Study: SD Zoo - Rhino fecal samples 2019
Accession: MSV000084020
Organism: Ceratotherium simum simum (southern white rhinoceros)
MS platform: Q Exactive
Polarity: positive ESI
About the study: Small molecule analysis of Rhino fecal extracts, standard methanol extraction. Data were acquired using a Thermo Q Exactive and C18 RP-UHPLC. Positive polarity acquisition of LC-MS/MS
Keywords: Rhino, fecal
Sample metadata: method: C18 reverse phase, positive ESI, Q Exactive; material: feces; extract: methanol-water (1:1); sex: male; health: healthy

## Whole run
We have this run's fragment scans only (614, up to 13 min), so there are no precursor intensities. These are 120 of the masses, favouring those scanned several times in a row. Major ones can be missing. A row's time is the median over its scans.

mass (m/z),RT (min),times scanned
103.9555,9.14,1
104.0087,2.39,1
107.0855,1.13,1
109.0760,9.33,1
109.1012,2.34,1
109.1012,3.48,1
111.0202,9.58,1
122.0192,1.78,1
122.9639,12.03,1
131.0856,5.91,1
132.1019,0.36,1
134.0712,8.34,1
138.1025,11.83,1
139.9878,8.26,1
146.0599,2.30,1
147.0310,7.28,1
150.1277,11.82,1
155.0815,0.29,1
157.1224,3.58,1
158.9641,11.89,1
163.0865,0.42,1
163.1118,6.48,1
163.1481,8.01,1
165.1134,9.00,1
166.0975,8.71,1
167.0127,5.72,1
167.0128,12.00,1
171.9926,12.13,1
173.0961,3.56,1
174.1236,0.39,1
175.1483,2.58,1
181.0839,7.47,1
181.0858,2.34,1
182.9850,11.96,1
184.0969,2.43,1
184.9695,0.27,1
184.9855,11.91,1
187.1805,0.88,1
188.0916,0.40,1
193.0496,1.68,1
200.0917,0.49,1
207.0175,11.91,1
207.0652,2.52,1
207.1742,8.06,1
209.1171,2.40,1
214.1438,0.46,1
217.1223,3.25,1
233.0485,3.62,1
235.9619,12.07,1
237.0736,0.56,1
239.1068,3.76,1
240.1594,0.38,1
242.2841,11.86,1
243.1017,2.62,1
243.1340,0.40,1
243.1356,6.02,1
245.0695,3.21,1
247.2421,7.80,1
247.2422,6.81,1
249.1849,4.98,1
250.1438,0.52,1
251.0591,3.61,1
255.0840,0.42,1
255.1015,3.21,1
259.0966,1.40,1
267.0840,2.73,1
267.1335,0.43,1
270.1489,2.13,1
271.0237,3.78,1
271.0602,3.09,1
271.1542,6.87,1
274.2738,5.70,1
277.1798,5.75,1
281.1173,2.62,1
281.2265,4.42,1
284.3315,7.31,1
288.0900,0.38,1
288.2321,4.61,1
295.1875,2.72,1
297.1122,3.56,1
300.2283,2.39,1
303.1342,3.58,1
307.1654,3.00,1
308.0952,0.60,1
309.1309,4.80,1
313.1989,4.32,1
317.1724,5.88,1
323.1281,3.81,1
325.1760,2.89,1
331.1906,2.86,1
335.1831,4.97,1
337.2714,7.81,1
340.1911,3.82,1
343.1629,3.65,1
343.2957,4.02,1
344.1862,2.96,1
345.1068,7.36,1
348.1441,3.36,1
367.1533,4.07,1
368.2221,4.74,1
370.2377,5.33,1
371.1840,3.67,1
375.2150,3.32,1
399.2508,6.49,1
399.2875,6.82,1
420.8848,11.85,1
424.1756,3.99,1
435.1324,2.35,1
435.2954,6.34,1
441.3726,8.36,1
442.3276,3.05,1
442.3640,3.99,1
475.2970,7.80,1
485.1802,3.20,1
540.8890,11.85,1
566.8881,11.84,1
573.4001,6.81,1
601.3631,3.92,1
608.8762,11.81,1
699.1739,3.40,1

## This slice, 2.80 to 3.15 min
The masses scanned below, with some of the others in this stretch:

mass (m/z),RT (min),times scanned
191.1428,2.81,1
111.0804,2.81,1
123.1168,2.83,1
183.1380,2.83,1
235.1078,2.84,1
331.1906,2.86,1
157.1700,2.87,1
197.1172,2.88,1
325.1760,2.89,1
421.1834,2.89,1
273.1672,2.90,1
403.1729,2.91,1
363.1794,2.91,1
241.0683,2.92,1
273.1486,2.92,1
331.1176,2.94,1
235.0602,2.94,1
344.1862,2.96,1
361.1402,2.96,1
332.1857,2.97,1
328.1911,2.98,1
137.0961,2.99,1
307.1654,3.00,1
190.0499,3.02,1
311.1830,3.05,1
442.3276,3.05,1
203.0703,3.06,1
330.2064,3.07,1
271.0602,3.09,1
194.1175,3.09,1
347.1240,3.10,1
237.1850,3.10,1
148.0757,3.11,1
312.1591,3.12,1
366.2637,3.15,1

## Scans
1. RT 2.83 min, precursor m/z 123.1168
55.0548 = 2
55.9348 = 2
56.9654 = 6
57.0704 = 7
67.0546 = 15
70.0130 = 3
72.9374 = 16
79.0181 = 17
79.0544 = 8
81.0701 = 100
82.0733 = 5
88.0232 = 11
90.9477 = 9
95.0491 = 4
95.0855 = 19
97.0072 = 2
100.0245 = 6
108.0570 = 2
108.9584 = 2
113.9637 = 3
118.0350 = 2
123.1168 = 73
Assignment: Ion formula C9H15+; adduct and structure open. Confidence 1.00.
Fragment ions: 123.1168 = precursor | 95.0855 = C7H11+ | 81.0701 = C6H9+ | 79.0544 = C6H7+ | 67.0546 = C5H7+ | 57.0704 = C4H9+

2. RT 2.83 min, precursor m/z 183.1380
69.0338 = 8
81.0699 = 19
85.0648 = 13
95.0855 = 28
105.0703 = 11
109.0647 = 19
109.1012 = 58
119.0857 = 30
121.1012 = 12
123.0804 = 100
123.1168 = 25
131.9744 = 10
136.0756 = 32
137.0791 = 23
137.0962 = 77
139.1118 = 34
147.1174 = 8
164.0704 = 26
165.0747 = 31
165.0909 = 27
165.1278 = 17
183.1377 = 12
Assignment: C11H19O2+; most likely C11H18O2 as [M+H]+. No structure assigned. Confidence 0.84.
Fragment ions: 183.1377 = precursor | 165.1278 = C11H17O+ | 147.1174 = C11H15+ | 139.1118 = C9H15O+ | 137.0962 = C9H13O+ | 123.1168 = C9H15+ | 123.0804 = C8H11O+ | 121.1012 = C9H13+ | 119.0857 = C9H11+ | 109.1012 = C8H13+ | 109.0647 = C7H9O+ | 105.0703 = C8H9+ | 95.0855 = C7H11+ | 85.0648 = C5H9O+ | 81.0699 = C6H9+ | 69.0338 = C4H5O+
Ranked candidates for C11H18O2 [M+H]+: 4-(2-hydroxyethyl)-3,5,5-trimethylcyclohex-2-en-1-one, CC1=CC(=O)CC(C)(C)C1CCO, p=0.07 | 4-Hydroxy-4-methyl-7-decenoic acid gamma-lactone, CCC=CCCC1(C)CCC(=O)O1, p=0.04 | not listed, p=0.89

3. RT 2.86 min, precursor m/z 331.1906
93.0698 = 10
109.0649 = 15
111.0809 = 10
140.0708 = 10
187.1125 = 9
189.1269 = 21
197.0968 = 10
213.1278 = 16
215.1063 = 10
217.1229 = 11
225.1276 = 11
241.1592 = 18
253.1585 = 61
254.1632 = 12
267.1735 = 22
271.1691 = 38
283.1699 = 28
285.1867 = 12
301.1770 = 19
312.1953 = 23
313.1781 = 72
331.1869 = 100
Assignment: Neutral losses: C2H4O2 to 271.1691, CH2O2 + H2O to 267.1735. Low-mass fragments fit 140.0708 C7H10NO2+, 111.0809 C7H11O+, 109.0649 C7H9O+, 93.0698 C7H9+.

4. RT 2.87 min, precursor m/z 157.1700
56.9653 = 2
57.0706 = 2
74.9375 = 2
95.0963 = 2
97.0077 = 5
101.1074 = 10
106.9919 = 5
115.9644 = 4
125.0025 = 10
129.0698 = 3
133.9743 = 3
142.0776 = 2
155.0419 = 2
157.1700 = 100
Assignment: Neutral losses: C4H8 to 101.1074. Low-mass fragments fit 101.1074 C5H13N2+.

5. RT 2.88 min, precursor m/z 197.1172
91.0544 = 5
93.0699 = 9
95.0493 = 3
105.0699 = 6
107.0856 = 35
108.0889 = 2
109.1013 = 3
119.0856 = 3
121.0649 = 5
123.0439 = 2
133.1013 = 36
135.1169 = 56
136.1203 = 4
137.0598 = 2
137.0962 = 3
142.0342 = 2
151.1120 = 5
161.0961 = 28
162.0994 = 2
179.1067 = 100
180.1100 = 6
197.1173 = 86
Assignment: Level 2: Loliolide | C11H16O3 | [M+H]+ | CC1(C)CC(O)CC2(C)OC(=O)C=C12.
Fragment ions: 197.1173 = precursor | 179.1067 = C11H15O2+ | 161.0961 = C11H13O+ | 151.1120 = C10H15O+ | 137.0962 = C9H13O+ | 137.0598 = C8H9O2+ | 135.1169 = C10H15+ | 133.1013 = C10H13+ | 123.0439 = C7H7O2+ | 121.0649 = C8H9O+ | 119.0856 = C9H11+ | 109.1013 = C8H13+ | 107.0856 = C8H11+ | 105.0699 = C8H9+ | 95.0493 = C6H7O+ | 93.0699 = C7H9+ | 91.0544 = C7H7+

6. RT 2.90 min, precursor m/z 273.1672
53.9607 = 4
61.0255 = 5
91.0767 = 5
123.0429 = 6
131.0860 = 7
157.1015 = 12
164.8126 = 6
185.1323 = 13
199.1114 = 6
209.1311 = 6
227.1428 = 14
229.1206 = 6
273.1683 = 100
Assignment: Ion formula C12H26NaO5+; adduct and structure open. This ion alone may not settle the call.

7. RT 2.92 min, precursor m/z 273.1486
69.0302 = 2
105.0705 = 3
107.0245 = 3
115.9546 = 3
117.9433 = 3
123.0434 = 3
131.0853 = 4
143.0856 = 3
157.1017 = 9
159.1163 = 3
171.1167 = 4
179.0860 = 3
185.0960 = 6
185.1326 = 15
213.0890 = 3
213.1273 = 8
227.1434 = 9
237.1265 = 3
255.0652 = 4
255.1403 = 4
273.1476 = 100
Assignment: Ion formula C17H21O3+; adduct and structure open. Confidence 1.00.
Fragment ions: 273.1476 = precursor | 237.1265 = C17H17O+ | 227.1434 = C16H19O+ | 213.1273 = C15H17O+ | 185.1326 = C14H17+ | 185.0960 = C13H13O+ | 179.0860 = C14H11+ | 171.1167 = C13H15+ | 159.1163 = C12H15+ | 157.1017 = C12H13+ | 143.0856 = C11H11+ | 131.0853 = C10H11+ | 123.0434 = C7H7O2+ | 105.0705 = C8H9+

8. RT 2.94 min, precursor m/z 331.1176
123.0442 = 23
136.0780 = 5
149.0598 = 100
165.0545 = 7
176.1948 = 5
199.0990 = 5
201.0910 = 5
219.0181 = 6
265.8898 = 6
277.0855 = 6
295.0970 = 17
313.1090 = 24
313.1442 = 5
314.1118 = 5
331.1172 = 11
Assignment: C18H19O6+; most likely C18H18O6 as [M+H]+. No structure assigned. Confidence 0.96. Likely class: Furanoid lignans.
Fragment ions: 331.1172 = precursor | 295.0970 = C18H15O4+ | 277.0855 = C18H13O3+ | 201.0910 = C13H13O2+ | 165.0545 = C9H9O3+ | 149.0598 = C9H9O2+ | 123.0442 = C7H7O2+
Ranked candidates for C18H18O6 [M+H]+: 3,4-bis[(3,4-dihydroxyphenyl)methyl]oxolan-2-one, O=C1OCC(Cc2ccc(O)c(O)c2)C1Cc1ccc(O)c(O)c1, p=0.13 | O=C1OCC(Cc2cc(O)cc(O)c2)C1Cc1cc(O)cc(O)c1 (in silico), p=0.06 | not listed, p=0.81

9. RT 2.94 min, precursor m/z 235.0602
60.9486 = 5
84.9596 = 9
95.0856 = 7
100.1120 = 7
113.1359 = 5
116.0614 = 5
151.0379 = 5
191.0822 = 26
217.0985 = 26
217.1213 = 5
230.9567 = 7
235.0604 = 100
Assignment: No confident match or formula.

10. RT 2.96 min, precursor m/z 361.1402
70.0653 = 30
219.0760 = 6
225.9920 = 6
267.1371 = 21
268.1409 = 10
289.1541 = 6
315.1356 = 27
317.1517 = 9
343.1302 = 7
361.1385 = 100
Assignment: Neutral losses: H2O to 343.1302, CH2O2 to 315.1356. Low-mass fragments fit 70.0653 C4H8N+. Often a marker: 70.0653 (proline immonium); isomers are possible. Formula candidates: C13H26N2NaO6S+ 0.16.

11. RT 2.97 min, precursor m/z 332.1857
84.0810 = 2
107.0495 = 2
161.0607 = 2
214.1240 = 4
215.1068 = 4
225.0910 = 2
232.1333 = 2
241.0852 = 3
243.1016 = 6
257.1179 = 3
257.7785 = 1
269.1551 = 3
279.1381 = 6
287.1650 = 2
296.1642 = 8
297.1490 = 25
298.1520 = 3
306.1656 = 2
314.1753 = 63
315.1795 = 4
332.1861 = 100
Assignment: Ion formula C19H26NO4+; adduct and structure open. Confidence 0.97.
Fragment ions: 332.1861 = precursor | 314.1753 = C19H24NO3+ | 297.1490 = C19H21O3+ | 296.1642 = C19H22NO2+ | 279.1381 = C19H19O2+ | 257.1179 = C16H17O3+ | 243.1016 = C15H15O3+ | 215.1068 = C14H15O2+

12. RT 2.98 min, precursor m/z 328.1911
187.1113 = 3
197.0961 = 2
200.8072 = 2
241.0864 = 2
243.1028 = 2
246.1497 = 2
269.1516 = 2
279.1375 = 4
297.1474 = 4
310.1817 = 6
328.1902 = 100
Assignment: Ion formula C20H26NO3+; adduct and structure open.

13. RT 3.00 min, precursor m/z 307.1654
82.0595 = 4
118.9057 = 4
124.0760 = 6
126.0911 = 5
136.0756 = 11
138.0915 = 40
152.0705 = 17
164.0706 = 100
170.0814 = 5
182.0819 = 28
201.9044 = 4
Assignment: Ion formula C16H23N2O4+; adduct and structure open. Confidence 0.99.
Fragment ions: 182.0819 = C9H12NO3+ | 170.0814 = C8H12NO3+ | 164.0706 = C9H10NO2+ | 152.0705 = C8H10NO2+ | 138.0915 = C8H12NO+ | 136.0756 = C8H10NO+ | 126.0911 = C7H12NO+ | 124.0760 = C7H10NO+

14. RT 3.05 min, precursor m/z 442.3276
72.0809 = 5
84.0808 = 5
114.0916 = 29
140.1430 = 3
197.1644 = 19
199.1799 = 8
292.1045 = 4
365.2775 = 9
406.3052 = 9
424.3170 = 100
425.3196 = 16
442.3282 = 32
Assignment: Best ion formula, uncertain: C23H44N3O5+. Confidence 0.82.
Fragment ions: 442.3282 = precursor | 424.3170 = C23H42N3O4+ | 199.1799 = C11H23N2O+ | 197.1644 = C11H21N2O+ | 114.0916 = C6H12NO+ | 84.0808 = C5H10N+ | 72.0809 = C4H10N+

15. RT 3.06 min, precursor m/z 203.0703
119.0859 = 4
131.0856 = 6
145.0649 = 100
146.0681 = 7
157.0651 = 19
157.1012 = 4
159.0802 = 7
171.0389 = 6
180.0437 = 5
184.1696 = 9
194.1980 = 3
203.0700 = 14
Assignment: Ion formula C12H11O3+; adduct and structure open. Confidence 1.00. Likely class: Naphthalenes.
Fragment ions: 203.0700 = precursor | 159.0802 = C11H11O+ | 157.0651 = C11H9O+ | 145.0649 = C10H9O+ | 131.0856 = C10H11+ | 119.0859 = C9H11+

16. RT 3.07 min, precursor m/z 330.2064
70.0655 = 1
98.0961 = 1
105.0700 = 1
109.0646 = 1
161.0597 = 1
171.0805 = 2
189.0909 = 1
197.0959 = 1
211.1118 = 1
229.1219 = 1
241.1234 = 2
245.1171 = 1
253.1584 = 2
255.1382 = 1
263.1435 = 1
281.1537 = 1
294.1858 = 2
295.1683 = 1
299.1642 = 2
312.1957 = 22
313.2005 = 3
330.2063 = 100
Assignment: C20H28NO3+; most likely C20H27NO3 as [M+H]+. No structure assigned. Confidence 0.94.
Fragment ions: 330.2063 = precursor | 312.1957 = C20H26NO2+ | 299.1642 = C19H23O3+ | 294.1858 = C20H24NO+ | 281.1537 = C19H21O2+ | 263.1435 = C19H19O+ | 253.1584 = C18H21O+ | 245.1171 = C15H17O3+ | 229.1219 = C15H17O2+ | 189.0909 = C12H13O2+ | 171.0805 = C12H11O+
Ranked candidates for C20H27NO3 [M+H]+: COc1ccc2c3c1OC1C(O)CCC4(C)C(C2)N(C)CCCC314, p=0.07 | Hetisine, C=C1CC23CC4C5C6(C)CC(O)CC57C(C2C(O)C1C(O)C37)N4C6, p=0.04 | CN=C1CCC2C3=C(CCC12C)C1(C)CCC(O)CC1=C(O)C3=O (in silico), p=0.03 | not listed, p=0.86

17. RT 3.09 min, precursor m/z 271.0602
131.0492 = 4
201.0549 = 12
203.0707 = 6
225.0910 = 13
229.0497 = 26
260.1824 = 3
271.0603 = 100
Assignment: Ion formula C15H11O5+; adduct and structure open. Confidence 1.00.
Fragment ions: 271.0603 = precursor | 229.0497 = C13H9O4+ | 201.0549 = C12H9O3+ | 131.0492 = C9H7O+

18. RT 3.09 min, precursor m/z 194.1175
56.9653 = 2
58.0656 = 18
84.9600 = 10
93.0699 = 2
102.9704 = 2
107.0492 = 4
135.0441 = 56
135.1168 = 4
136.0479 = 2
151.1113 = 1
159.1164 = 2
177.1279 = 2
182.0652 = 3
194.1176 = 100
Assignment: Ion formula C11H16NO2+; adduct and structure open. Confidence 1.00.
Fragment ions: 194.1176 = precursor | 135.1168 = C10H15+ | 135.0441 = C8H7O2+ | 107.0492 = C7H7O+ | 58.0656 = C3H8N+
Ranked candidates for C11H16NO2 [M]+: (4-carboxyphenyl)methyl-trimethylazanium, C[N+](C)(C)Cc1ccc(C(=O)O)cc1, p=0.32 | (3-carboxyphenyl)methyl-trimethylazanium, C[N+](C)(C)Cc1cccc(C(=O)O)c1, p=0.05 | not listed, p=0.63

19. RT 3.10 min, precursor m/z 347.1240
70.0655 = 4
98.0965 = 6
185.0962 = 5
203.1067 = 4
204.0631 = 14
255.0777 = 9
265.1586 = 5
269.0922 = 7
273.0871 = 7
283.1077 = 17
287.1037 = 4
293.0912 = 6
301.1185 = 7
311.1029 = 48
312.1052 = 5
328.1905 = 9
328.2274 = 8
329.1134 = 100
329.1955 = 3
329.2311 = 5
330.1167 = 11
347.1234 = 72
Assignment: C17H19N2O6+; most likely C17H18N2O6 as [M+H]+. No structure assigned. Confidence 0.87.
Fragment ions: 347.1234 = precursor | 329.1134 = C17H17N2O5+ | 311.1029 = C17H15N2O4+ | 301.1185 = C16H17N2O4+ | 283.1077 = C16H15N2O3+ | 273.0871 = C14H13N2O4+ | 269.0922 = C15H13N2O3+ | 185.0962 = C13H13O+ | 98.0965 = C6H12N+
Ranked candidates for C17H18N2O6 [M+H]+: O=Cc1cc(CCC(=O)O)c(Cc2[nH]c(C=O)cc2CCC(=O)O)[nH]1, p=0.20 | not listed, p=0.80

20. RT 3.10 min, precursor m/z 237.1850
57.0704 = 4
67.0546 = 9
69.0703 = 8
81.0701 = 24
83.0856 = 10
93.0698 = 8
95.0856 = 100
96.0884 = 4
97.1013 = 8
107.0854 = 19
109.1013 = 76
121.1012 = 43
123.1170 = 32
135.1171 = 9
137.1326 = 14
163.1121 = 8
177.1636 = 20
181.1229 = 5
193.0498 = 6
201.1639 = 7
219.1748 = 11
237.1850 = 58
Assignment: Ion formula C15H25O2+; adduct and structure open. Confidence 1.00.
Fragment ions: 237.1850 = precursor | 219.1748 = C15H23O+ | 201.1639 = C15H21+ | 181.1229 = C11H17O2+ | 177.1636 = C13H21+ | 163.1121 = C11H15O+ | 137.1326 = C10H17+ | 135.1171 = C10H15+ | 123.1170 = C9H15+ | 121.1012 = C9H13+ | 109.1013 = C8H13+ | 107.0854 = C8H11+ | 97.1013 = C7H13+ | 95.0856 = C7H11+ | 93.0698 = C7H9+ | 83.0856 = C6H11+ | 81.0701 = C6H9+ | 69.0703 = C5H9+ | 67.0546 = C5H7+ | 57.0704 = C4H9+

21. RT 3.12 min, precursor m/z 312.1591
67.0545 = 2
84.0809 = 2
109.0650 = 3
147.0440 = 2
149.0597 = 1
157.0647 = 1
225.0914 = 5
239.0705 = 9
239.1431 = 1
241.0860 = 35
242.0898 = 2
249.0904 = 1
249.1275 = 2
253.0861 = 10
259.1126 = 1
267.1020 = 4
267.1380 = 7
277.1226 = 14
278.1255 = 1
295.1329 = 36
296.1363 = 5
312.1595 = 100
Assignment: Ion formula C19H22NO3+; adduct and structure open. Confidence 0.99.
Fragment ions: 312.1595 = precursor | 295.1329 = C19H19O3+ | 277.1226 = C19H17O2+ | 267.1380 = C18H19O2+ | 267.1020 = C17H15O3+ | 253.0861 = C16H13O3+ | 249.1275 = C18H17O+ | 241.0860 = C15H13O3+ | 239.0705 = C15H11O3+ | 225.0914 = C15H13O2+ | 147.0440 = C9H7O2+ | 109.0650 = C7H9O+ | 84.0809 = C5H10N+ | 67.0545 = C5H7+

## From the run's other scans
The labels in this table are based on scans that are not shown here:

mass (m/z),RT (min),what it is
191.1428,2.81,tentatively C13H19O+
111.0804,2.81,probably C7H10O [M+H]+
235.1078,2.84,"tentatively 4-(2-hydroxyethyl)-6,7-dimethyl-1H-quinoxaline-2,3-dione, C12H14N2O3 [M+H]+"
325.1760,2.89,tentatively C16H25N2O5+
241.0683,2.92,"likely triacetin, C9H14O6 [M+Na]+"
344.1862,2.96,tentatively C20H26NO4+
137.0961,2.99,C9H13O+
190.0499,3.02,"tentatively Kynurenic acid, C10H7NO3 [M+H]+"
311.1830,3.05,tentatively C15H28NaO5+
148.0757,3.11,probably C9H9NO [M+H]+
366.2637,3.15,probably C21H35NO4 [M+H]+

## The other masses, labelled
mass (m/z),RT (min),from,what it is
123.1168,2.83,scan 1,C9H15+
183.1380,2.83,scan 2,probably C11H18O2 [M+H]+
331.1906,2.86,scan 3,not assigned
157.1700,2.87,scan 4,not assigned
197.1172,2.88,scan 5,"putatively Loliolide, C11H16O3 [M+H]+"
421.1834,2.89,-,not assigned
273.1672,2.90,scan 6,probably C12H26NaO5+
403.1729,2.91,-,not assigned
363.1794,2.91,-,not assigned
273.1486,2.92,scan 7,C17H21O3+
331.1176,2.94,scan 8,probably C18H18O6 [M+H]+
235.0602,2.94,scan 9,not assigned
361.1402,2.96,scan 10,not assigned
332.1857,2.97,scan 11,C19H26NO4+
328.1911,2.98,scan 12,probably C20H26NO3+
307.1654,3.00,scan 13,C16H23N2O4+
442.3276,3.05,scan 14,tentatively C23H44N3O5+
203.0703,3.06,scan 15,C12H11O3+
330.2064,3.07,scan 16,probably C20H27NO3 [M+H]+
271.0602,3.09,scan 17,C15H11O5+
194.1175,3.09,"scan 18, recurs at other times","C11H16NO2+ (perhaps background, or a peak's tail)"
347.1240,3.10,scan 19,probably C17H18N2O6 [M+H]+
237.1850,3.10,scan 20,C15H25O2+
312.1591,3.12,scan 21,C19H22NO3+